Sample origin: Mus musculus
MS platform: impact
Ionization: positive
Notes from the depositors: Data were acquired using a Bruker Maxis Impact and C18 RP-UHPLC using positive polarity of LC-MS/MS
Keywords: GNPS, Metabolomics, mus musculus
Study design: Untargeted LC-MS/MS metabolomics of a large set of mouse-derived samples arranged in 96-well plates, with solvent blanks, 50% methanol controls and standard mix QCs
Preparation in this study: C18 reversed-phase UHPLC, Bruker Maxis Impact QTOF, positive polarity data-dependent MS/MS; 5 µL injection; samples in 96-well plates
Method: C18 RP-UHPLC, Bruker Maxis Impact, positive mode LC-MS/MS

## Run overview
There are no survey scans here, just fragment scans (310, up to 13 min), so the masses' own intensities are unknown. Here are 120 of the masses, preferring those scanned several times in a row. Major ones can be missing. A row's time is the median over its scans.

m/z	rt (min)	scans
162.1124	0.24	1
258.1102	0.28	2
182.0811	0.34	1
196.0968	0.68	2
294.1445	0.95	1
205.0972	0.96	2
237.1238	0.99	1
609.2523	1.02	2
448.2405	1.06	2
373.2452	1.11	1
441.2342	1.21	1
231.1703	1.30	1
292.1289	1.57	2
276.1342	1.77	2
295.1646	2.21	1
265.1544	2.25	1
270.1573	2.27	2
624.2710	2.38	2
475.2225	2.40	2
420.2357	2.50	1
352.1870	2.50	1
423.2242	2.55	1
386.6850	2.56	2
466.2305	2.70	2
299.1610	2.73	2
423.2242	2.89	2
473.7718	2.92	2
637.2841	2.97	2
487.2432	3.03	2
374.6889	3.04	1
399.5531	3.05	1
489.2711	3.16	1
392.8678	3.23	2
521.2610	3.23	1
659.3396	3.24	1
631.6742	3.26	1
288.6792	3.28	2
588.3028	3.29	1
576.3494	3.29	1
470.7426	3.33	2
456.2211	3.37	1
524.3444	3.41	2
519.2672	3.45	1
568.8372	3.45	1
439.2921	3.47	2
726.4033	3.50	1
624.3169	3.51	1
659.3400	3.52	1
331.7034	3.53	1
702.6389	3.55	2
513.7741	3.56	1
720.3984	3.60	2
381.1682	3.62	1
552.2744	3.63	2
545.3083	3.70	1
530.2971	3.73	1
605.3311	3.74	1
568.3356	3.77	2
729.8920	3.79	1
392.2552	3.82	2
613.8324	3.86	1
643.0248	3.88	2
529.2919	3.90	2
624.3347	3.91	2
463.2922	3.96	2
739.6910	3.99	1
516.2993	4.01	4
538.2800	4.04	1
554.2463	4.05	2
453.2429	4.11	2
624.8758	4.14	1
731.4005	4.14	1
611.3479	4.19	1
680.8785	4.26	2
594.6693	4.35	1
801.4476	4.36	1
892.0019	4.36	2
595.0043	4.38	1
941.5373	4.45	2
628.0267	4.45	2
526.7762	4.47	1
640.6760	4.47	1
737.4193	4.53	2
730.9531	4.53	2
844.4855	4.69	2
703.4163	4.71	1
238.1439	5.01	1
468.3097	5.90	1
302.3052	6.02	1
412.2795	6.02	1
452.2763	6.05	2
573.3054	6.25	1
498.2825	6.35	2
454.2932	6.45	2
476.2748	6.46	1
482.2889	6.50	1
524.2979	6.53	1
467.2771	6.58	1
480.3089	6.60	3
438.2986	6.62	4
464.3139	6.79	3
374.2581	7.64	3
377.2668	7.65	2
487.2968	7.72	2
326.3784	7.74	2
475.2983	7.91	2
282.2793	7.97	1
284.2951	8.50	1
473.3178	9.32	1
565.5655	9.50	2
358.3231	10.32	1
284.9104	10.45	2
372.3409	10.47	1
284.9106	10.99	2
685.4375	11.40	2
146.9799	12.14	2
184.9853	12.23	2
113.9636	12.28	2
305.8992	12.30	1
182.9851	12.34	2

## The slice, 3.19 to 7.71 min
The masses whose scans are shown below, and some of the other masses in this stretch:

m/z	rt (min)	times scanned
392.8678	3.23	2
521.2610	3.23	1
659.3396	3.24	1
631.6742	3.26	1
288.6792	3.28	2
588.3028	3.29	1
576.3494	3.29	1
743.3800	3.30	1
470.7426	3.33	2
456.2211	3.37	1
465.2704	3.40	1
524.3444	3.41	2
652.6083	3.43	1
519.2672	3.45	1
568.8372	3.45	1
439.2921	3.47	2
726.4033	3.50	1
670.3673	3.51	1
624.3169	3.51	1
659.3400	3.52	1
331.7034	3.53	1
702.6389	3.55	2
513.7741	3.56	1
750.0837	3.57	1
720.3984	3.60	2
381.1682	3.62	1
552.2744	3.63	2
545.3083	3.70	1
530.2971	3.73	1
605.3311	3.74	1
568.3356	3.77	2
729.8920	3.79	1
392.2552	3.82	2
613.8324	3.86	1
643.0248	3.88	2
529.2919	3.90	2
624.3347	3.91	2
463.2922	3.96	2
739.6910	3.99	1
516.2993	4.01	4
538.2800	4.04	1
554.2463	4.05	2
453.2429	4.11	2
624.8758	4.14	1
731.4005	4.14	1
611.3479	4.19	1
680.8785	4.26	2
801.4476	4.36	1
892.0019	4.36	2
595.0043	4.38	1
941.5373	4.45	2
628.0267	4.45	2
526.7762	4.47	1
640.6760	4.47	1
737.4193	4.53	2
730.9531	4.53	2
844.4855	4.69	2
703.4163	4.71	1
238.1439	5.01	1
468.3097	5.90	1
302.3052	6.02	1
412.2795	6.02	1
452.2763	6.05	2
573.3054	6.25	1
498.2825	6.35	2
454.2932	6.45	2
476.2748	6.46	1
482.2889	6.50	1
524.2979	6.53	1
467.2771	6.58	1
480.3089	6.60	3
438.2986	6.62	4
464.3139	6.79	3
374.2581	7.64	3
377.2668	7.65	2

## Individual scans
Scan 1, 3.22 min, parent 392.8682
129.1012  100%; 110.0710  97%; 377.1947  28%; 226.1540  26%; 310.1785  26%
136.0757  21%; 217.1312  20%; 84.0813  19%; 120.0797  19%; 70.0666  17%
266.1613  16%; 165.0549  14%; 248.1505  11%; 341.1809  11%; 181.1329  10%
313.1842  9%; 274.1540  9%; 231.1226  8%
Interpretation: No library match. No formula scored well. By mass alone: 136.0757 C8H10NO+, 110.0710 C5H8N3+, 84.0813 C5H10N+. Often a marker: 136.0757 (tyrosine immonium), 110.0710 (histidine immonium), 84.0813 (lysine or pipecolate immonium); isomers are possible.

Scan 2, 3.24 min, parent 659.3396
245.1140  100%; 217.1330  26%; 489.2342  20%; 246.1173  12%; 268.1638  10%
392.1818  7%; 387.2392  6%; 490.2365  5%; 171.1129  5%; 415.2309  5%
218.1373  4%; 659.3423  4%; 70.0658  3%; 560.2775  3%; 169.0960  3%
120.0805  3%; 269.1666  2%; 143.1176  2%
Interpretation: [M+H]+ of C32H46N6O9; probably CC(NC(=O)C(N)C(C)C)C(=O)N1CCCC1C(=O)NC(Cc1ccccc1)C(=O)N1CCCC1C(=O)NC(CCC(=O)O)C(=O)O or a near isomer. Estimated probability 0.80. Likely class: Carboxylic acids and derivatives.
Peak formulas, by exact mass: 171.1129 = C8H15N2O2+; 217.1330 = C13H17N2O+; 392.1818 = C19H26N3O6+; 489.2342 = C24H33N4O7+; 659.3423 = C32H47N6O9+ precursor

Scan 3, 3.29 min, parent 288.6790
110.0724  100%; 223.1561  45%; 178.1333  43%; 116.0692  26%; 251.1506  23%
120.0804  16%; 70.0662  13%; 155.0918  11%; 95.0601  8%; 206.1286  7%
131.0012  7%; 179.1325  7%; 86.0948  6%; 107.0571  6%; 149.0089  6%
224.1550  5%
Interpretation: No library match. No formula scored well.

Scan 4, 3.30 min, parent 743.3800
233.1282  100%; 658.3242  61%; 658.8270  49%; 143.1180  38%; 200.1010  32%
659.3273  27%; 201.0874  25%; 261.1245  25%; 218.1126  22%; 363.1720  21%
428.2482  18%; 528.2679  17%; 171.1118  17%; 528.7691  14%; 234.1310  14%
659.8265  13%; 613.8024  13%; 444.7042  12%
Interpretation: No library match. No formula scored well. By mass alone: 143.1180 C7H15N2O+.

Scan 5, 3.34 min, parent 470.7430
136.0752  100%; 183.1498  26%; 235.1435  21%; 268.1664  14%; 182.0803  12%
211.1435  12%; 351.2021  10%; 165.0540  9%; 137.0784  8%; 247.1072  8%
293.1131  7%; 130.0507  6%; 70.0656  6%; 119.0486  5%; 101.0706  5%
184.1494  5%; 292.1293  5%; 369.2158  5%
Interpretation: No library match. No formula scored well. By mass alone: 101.0706 C4H9N2O+, 70.0656 C4H8N+.

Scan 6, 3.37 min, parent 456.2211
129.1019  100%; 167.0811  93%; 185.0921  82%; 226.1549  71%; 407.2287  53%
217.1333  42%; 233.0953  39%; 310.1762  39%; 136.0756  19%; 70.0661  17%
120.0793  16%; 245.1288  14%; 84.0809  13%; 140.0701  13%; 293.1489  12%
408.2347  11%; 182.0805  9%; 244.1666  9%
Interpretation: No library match. No formula scored well. By mass alone: 136.0756 C8H10NO+, 84.0809 C5H10N+. Often a marker: 136.0756 (tyrosine immonium); isomers are possible.

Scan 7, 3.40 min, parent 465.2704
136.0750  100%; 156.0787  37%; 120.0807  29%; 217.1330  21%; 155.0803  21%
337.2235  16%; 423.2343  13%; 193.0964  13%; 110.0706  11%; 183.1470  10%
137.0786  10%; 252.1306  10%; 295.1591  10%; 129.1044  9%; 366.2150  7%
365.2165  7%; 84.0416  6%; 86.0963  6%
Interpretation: Best ion formula, uncertain: C23H37N4O6+. A better scan would help confirm this. Estimated probability 0.70.
Peak formulas, by exact mass: 86.0963 = C5H12N+; 110.0706 = C5H8N3+; 120.0807 = C8H10N+; 136.0750 = C8H10NO+; 193.0964 = C10H13N2O2+; 217.1330 = C13H17N2O+; 337.2235 = C17H29N4O3+; 365.2165 = C18H29N4O4+; 423.2343 = C21H33N3O6+•

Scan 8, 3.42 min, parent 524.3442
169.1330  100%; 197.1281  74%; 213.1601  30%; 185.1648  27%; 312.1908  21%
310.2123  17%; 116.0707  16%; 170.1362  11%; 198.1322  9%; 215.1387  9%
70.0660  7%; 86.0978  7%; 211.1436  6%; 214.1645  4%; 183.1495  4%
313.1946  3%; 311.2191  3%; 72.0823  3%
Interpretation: Tentatively CC(C)CC(NC(=O)C(N)C(C)C)C(=O)N1CCCC1C(=O)NC(C(=O)N1CCCC1C(=O)O)C(C)C or a related isomer (C26H45N5O6, [M+H]+). Estimated probability 0.59. Likely class: Polypeptides.
Peak formulas, by exact mass: 70.0660 = C4H8N+; 116.0707 = C5H10NO2+; 169.1330 = C9H17N2O+; 185.1648 = C10H21N2O+; 197.1281 = C10H17N2O2+; 211.1436 = C11H19N2O2+; 213.1601 = C11H21N2O2+; 215.1387 = C10H19N2O3+; 310.2123 = C16H28N3O3+; 312.1908 = C15H26N3O4+

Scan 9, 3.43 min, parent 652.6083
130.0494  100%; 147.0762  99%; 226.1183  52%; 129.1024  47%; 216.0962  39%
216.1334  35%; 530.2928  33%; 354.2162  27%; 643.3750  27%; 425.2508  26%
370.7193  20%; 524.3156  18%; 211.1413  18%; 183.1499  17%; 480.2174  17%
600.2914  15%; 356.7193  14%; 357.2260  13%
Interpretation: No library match. No formula scored well. By mass alone: 147.0762 C5H11N2O3+, 130.0494 C5H8NO3+, 129.1024 C6H13N2O+.

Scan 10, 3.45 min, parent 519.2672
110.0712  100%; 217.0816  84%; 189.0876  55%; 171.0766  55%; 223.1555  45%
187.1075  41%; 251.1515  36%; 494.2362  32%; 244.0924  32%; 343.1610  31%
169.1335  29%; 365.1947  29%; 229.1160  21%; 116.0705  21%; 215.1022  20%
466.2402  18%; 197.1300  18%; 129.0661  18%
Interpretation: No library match. No formula scored well. By mass alone: 171.0766 C7H11N2O3+, 169.1335 C9H17N2O+, 129.0661 C5H9N2O2+, 116.0705 C5H10NO2+, 110.0712 C5H8N3+. Often a marker: 110.0712 (histidine immonium); isomers are possible.

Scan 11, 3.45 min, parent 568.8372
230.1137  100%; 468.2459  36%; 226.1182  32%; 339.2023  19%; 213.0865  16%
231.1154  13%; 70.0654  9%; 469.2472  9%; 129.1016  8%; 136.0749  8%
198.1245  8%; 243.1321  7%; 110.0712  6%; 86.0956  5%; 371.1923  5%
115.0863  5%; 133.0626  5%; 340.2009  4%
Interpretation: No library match. No formula scored well. By mass alone: 110.0712 C5H8N3+, 70.0654 C4H8N+.

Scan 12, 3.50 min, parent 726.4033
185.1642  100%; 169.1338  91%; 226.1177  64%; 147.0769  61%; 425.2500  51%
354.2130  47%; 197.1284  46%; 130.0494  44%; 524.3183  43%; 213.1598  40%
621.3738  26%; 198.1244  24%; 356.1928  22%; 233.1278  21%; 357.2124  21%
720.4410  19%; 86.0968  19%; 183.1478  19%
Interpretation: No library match. No formula scored well. By mass alone: 169.1338 C9H17N2O+, 130.0494 C5H8NO3+, 86.0968 C5H12N+. Often a marker: 86.0968 (leucine or isoleucine immonium); isomers are possible.

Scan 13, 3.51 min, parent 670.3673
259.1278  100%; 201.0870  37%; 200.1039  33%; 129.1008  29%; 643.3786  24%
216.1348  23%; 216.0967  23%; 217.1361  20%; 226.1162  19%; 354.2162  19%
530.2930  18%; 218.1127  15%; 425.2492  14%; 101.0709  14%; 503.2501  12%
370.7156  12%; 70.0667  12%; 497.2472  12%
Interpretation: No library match. No formula scored well. By mass alone: 101.0709 C4H9N2O+.

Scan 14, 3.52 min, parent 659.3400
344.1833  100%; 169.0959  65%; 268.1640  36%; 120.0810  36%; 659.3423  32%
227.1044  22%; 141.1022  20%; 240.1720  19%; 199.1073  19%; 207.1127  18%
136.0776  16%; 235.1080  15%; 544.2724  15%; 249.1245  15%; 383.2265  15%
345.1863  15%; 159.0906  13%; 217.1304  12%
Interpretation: Best ion formula, uncertain: C32H47N6O9+. Estimated probability 0.61.
Possible structures for C32H46N6O9 [M+H]+ (probability): CC(NC(=O)C1CCCN1)C(=O)NC(Cc1ccccc1)C(=O)N1CCCC1C(=O)NC(CCCCNC(=O)CCC(=O)O)C(=O)O (in silico) (0.12); CC(NC(=O)C(N)C(C)C)C(=O)N1CCCC1C(=O)NC(Cc1ccccc1)C(=O)N1CCCC1C(=O)NC(CCC(=O)O)C(=O)O (0.05); none of these (0.83)
Peak formulas, by exact mass: 120.0810 = C8H10N+; 141.1022 = C7H13N2O+; 159.0906 = C10H11N2+; 169.0959 = C6H11N5O+•; 199.1073 = C9H15N2O3+; 207.1127 = C11H15N2O2+; 227.1044 = C11H11N6+; 235.1080 = C12H15N2O3+; 268.1640 = C11H20N6O2+•; 383.2265 = C17H35O9+; 659.3423 = C32H47N6O9+ precursor

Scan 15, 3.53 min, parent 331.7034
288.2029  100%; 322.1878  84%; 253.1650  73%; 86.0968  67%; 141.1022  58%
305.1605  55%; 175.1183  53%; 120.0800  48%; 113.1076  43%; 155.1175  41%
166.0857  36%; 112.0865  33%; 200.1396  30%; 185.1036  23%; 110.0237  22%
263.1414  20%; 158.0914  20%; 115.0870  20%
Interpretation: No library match. No formula scored well. By mass alone: 120.0800 C8H10N+, 115.0870 C5H11N2O+, 113.1076 C6H13N2+, 112.0865 C5H10N3+, 110.0237 C5H4NO2+, 86.0968 C5H12N+. Often a marker: 120.0800 (phenylalanine immonium), 86.0968 (leucine or isoleucine immonium); isomers are possible.

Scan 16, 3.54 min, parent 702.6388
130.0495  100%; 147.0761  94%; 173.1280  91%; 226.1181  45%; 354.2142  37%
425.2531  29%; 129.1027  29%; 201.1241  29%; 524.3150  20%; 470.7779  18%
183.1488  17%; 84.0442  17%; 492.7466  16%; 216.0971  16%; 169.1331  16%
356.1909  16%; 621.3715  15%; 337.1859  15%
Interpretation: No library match. No formula scored well. By mass alone: 147.0761 C5H11N2O3+, 130.0495 C5H8NO3+, 129.1027 C6H13N2O+, 84.0442 C4H6NO+. Often a marker: 84.0442 (glutamate or glutamine fragment); isomers are possible.

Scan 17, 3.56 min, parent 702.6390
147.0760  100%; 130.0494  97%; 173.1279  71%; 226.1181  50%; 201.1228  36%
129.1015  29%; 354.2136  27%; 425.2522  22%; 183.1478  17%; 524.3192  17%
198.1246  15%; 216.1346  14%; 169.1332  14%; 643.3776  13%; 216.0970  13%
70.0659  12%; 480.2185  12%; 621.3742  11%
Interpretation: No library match. No formula scored well. By mass alone: 147.0760 C5H11N2O3+, 130.0494 C5H8NO3+.

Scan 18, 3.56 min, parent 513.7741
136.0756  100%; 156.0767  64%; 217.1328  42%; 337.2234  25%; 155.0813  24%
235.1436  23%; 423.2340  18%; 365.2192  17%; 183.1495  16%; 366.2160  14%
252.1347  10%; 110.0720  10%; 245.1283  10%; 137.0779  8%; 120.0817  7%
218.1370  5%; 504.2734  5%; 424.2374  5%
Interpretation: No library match. No formula scored well. By mass alone: 156.0767 C6H10N3O2+, 155.0813 C7H11N2O2+, 136.0756 C8H10NO+. Often a marker: 136.0756 (tyrosine immonium); isomers are possible.

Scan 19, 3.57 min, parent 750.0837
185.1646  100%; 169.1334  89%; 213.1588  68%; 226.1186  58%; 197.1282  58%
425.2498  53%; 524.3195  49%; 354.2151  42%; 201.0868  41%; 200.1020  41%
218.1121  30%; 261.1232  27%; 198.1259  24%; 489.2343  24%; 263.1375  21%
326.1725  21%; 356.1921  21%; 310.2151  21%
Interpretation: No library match. No formula scored well. By mass alone: 169.1334 C9H17N2O+.

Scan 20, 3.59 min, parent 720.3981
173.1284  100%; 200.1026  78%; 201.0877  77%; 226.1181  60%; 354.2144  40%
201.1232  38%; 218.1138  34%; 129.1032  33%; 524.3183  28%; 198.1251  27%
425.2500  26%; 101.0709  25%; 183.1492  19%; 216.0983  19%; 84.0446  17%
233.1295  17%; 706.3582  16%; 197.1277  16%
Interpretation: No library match. No formula scored well. By mass alone: 173.1284 C8H17N2O2+, 101.0709 C4H9N2O+, 84.0446 C4H6NO+. Often a marker: 84.0446 (glutamate or glutamine fragment); isomers are possible.

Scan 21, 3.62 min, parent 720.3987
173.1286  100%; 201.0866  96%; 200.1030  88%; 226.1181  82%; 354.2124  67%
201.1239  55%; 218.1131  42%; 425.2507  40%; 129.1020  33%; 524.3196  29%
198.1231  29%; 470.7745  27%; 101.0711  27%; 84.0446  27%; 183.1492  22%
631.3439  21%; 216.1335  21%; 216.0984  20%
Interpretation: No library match. No formula scored well. By mass alone: 173.1286 C8H17N2O2+, 129.1020 C6H13N2O+, 101.0711 C4H9N2O+, 84.0446 C4H6NO+. Often a marker: 84.0446 (glutamate or glutamine fragment); isomers are possible.

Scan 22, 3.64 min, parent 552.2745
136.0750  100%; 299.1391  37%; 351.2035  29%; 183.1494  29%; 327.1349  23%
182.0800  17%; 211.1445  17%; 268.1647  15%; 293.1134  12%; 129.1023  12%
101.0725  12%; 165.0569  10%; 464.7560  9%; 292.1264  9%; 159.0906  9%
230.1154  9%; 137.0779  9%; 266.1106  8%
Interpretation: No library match. No formula scored well. By mass alone: 129.1023 C6H13N2O+.

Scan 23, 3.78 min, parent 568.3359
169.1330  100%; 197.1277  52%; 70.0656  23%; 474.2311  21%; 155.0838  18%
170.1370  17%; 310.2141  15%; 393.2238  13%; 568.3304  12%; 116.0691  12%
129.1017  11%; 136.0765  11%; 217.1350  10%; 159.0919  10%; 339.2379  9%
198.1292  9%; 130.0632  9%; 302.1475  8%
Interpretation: Likely formula C30H47N3O6 ([M+Na]+, ion C30H47N3NaO6+). This ion alone may not settle the call. Estimated probability 0.81.
Peak formulas, by exact mass: 70.0656 = C4H8N+; 129.1017 = C6H13N2O+; 130.0632 = C7H9NNa+; 136.0765 = C8H10NO+; 159.0919 = C10H11N2+; 169.1330 = C9H17N2O+; 197.1277 = C10H17N2O2+; 302.1475 = C14H21N3NaO3+; 310.2141 = C19H29NNaO+; 393.2238 = C20H34NaO6+; 568.3304 = C30H47N3NaO6+ precursor

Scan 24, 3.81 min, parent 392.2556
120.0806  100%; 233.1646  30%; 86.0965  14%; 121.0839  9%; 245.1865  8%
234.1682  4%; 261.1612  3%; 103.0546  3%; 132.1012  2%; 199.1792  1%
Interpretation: Tentatively Phe-Leu-Leu, CC(C)CC(NC(=O)C(CC(C)C)NC(=O)C(N)Cc1ccccc1)C(=O)O or a related isomer (C21H33N3O4, [M+H]+). Estimated probability 0.53. Likely class: Polypeptides.
Possible structures for C21H33N3O4 [M+H]+ (probability): Phe-Leu-Leu, CC(C)CC(NC(=O)C(CC(C)C)NC(=O)C(N)Cc1ccccc1)C(=O)O (0.34); Phe-Leu-Ile, CCC(C)C(NC(=O)C(CC(C)C)NC(=O)C(N)Cc1ccccc1)C(=O)O (0.14); Phe-Ile-Leu, CCC(C)C(NC(=O)C(N)Cc1ccccc1)C(=O)NC(CC(C)C)C(=O)O (0.08); Phe-Ile-Ile, CCC(C)C(NC(=O)C(NC(=O)C(N)Cc1ccccc1)C(C)CC)C(=O)O (0.05); none of these (0.39)
Peak formulas, by exact mass: 86.0965 = C5H12N+; 120.0806 = C8H10N+; 233.1646 = C14H21N2O+; 245.1865 = C12H25N2O3+

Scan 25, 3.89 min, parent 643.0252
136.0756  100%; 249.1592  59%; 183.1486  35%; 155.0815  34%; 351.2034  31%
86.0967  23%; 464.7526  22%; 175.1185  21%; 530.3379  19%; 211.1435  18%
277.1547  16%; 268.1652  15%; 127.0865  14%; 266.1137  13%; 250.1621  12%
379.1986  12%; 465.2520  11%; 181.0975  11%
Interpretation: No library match. No formula scored well. By mass alone: 155.0815 C7H11N2O2+, 136.0756 C8H10NO+, 127.0865 C6H11N2O+, 86.0967 C5H12N+. Often a marker: 136.0756 (tyrosine immonium), 86.0967 (leucine or isoleucine immonium); isomers are possible.

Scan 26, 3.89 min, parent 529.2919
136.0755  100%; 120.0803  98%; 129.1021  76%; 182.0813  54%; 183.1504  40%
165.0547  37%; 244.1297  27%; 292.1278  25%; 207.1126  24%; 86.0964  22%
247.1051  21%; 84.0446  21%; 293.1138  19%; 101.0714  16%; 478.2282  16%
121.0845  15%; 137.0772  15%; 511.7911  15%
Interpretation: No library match. No formula scored well. By mass alone: 136.0755 C8H10NO+, 129.1021 C6H13N2O+, 120.0803 C8H10N+, 101.0714 C4H9N2O+, 86.0964 C5H12N+, 84.0446 C4H6NO+. Often a marker: 136.0755 (tyrosine immonium), 120.0803 (phenylalanine immonium), 86.0964 (leucine or isoleucine immonium); isomers are possible.

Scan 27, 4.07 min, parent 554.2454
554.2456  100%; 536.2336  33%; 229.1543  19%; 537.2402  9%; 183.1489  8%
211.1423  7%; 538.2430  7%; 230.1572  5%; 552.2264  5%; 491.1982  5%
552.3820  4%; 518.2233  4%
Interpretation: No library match. No formula scored well. Precursor loses H2O to 536.2336, 2 H2O to 518.2233.

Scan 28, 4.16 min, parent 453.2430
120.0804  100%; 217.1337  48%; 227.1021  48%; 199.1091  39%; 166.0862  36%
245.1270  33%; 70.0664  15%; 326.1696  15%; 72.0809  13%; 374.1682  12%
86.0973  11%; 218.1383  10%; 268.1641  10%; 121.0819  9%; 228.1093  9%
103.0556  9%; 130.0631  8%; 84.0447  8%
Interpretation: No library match. No formula scored well. By mass alone: 120.0804 C8H10N+, 84.0447 C4H6NO+, 72.0809 C4H10N+. Often a marker: 120.0804 (phenylalanine immonium); isomers are possible.

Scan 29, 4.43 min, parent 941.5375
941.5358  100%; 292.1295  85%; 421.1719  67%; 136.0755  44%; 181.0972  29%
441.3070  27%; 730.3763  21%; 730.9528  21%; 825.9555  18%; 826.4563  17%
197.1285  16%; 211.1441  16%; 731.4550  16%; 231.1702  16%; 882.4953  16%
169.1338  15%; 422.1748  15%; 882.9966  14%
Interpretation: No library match. No formula scored well. By mass alone: 169.1338 C9H17N2O+, 136.0755 C8H10NO+. Often a marker: 136.0755 (tyrosine immonium); isomers are possible.

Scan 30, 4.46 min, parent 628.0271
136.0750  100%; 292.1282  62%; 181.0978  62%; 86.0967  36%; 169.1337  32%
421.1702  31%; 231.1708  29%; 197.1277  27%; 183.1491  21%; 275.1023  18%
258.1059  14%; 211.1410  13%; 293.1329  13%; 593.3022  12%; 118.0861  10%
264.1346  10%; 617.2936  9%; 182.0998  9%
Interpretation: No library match. No formula scored well. By mass alone: 169.1337 C9H17N2O+, 118.0861 C5H12NO2+, 86.0967 C5H12N+. Often a marker: 86.0967 (leucine or isoleucine immonium); isomers are possible.

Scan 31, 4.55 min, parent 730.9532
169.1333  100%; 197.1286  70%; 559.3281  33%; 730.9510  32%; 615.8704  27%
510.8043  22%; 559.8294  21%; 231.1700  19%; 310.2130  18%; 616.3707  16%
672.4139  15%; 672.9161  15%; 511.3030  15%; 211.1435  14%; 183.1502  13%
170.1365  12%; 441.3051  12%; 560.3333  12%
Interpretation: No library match. No formula scored well. By mass alone: 169.1333 C9H17N2O+.

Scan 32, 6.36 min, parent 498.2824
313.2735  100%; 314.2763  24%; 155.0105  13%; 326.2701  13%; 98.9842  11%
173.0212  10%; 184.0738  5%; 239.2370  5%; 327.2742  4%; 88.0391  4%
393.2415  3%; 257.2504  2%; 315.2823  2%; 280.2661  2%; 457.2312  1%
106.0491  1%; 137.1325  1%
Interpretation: Likely the lipid LPS 16:0 (C22H44NO9P, [M+H]+). Estimated probability 0.76.
Peak formulas, by exact mass: 88.0391 = C3H6NO2+; 98.9842 = H4O4P+; 155.0105 = C3H8O5P+; 173.0212 = C3H10O6P+; 184.0738 = C5H15NO4P+; 239.2370 = C16H31O+; 313.2735 = C19H37O3+; 326.2701 = C19H36NO3+

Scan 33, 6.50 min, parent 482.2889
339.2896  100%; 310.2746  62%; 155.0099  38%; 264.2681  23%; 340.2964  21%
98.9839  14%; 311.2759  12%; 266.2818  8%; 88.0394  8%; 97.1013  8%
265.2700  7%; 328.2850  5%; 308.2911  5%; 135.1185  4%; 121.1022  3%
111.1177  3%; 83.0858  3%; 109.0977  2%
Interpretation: Tentatively the lipid LPS O-16:1 (C22H44NO8P, [M+H]+). Estimated probability 0.61.
Peak formulas, by exact mass: 88.0394 = C3H6NO2+; 97.1013 = C7H13+; 98.9839 = H4O4P+; 155.0099 = C3H8O5P+; 264.2681 = C18H34N+; 310.2746 = C19H36NO2+; 328.2850 = C19H38NO3+; 339.2896 = C21H39O3+

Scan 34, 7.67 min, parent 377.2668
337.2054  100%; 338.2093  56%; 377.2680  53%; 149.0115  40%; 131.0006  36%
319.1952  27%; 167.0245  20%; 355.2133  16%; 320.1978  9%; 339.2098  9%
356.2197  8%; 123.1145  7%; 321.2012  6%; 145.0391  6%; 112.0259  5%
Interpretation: Best ion formula, uncertain: C21H38NaO4+. This ion alone may not settle the call. Some main peaks are unassigned, so the spectrum may be mixed.

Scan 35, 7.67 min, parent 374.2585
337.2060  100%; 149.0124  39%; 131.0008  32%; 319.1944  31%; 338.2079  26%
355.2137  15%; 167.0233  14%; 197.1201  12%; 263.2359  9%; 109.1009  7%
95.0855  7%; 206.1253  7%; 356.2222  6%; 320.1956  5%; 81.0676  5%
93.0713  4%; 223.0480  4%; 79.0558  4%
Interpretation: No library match. No formula scored well. By mass alone: 109.1009 C8H13+, 95.0855 C7H11+.

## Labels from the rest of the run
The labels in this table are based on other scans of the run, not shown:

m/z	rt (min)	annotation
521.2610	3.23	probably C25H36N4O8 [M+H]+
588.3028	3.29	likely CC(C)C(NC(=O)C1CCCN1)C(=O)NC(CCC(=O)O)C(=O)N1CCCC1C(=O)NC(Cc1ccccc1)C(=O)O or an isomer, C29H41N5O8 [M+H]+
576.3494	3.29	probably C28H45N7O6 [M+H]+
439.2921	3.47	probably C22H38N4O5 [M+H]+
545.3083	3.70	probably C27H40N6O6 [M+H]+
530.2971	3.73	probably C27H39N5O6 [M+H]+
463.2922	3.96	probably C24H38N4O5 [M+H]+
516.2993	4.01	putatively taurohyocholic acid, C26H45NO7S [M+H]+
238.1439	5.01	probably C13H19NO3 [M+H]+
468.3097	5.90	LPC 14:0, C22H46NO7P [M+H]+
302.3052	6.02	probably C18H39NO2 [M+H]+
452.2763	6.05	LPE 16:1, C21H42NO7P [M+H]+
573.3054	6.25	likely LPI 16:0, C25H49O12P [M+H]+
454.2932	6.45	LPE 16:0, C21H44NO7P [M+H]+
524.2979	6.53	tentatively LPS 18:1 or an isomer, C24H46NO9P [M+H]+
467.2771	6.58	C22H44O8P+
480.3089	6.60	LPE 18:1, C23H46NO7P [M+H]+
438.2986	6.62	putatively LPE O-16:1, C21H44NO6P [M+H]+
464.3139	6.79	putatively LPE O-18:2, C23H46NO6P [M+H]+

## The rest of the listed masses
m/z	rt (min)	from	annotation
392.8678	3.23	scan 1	not assigned
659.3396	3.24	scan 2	likely CC(NC(=O)C(N)C(C)C)C(=O)N1CCCC1C(=O)NC(Cc1ccccc1)C(=O)N1CCCC1C(=O)NC(CCC(=O)O)C(=O)O or an isomer, C32H46N6O9 [M+H]+
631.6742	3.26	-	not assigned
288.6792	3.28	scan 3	not assigned
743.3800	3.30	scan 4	not assigned
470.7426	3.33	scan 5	not assigned
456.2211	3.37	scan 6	not assigned
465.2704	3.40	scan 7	tentatively C23H37N4O6+
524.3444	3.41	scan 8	tentatively CC(C)CC(NC(=O)C(N)C(C)C)C(=O)N1CCCC1C(=O)NC(C(=O)N1CCCC1C(=O)O)C(C)C or an isomer, C26H45N5O6 [M+H]+
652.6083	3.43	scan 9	not assigned
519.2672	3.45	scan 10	not assigned
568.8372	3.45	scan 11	not assigned
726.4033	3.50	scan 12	not assigned
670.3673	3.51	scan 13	not assigned
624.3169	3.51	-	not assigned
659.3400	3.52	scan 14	tentatively C32H47N6O9+
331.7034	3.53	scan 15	not assigned
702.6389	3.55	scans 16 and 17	not assigned
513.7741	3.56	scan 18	not assigned
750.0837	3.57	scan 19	not assigned
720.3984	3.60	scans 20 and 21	not assigned
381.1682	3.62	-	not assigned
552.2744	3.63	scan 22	not assigned
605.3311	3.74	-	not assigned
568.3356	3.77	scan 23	probably C30H47N3O6 [M+Na]+
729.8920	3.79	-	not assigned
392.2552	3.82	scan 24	tentatively Phe-Leu-Leu or an isomer, C21H33N3O4 [M+H]+
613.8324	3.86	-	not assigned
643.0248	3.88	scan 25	not assigned
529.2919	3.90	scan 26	not assigned
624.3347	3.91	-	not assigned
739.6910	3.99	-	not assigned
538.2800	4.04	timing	probably [M+Na]+ of the molecule that gives 516.2993 (putatively taurohyocholic acid)
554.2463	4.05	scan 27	not assigned
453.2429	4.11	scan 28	not assigned
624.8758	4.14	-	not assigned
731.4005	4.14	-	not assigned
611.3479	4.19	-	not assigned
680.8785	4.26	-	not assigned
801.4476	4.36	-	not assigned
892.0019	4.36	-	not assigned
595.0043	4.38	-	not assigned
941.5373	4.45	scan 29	not assigned
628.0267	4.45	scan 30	not assigned
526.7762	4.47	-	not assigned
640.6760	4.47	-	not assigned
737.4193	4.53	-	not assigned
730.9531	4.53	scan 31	not assigned
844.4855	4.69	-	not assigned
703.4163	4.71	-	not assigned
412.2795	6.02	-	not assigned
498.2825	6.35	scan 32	likely LPS 16:0, C22H44NO9P [M+H]+
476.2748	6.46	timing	probably [M+Na]+ of the molecule that gives 454.2932 (LPE 16:0)
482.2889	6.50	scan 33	tentatively LPS O-16:1, C22H44NO8P [M+H]+
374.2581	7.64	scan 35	not assigned
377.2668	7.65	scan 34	tentatively C21H38NaO4+ (the spectrum may be mixed)

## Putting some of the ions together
- At 4.01 min, 2 masses probably come from one molecule, putatively taurohyocholic acid (C26H45NO7S): 516.2993 [M+H]+ and 538.2800 [M+Na]+.
- At 6.45 min, 2 masses probably come from one molecule, LPE 16:0 (C21H44NO7P): 454.2932 [M+H]+ and 476.2748 [M+Na]+.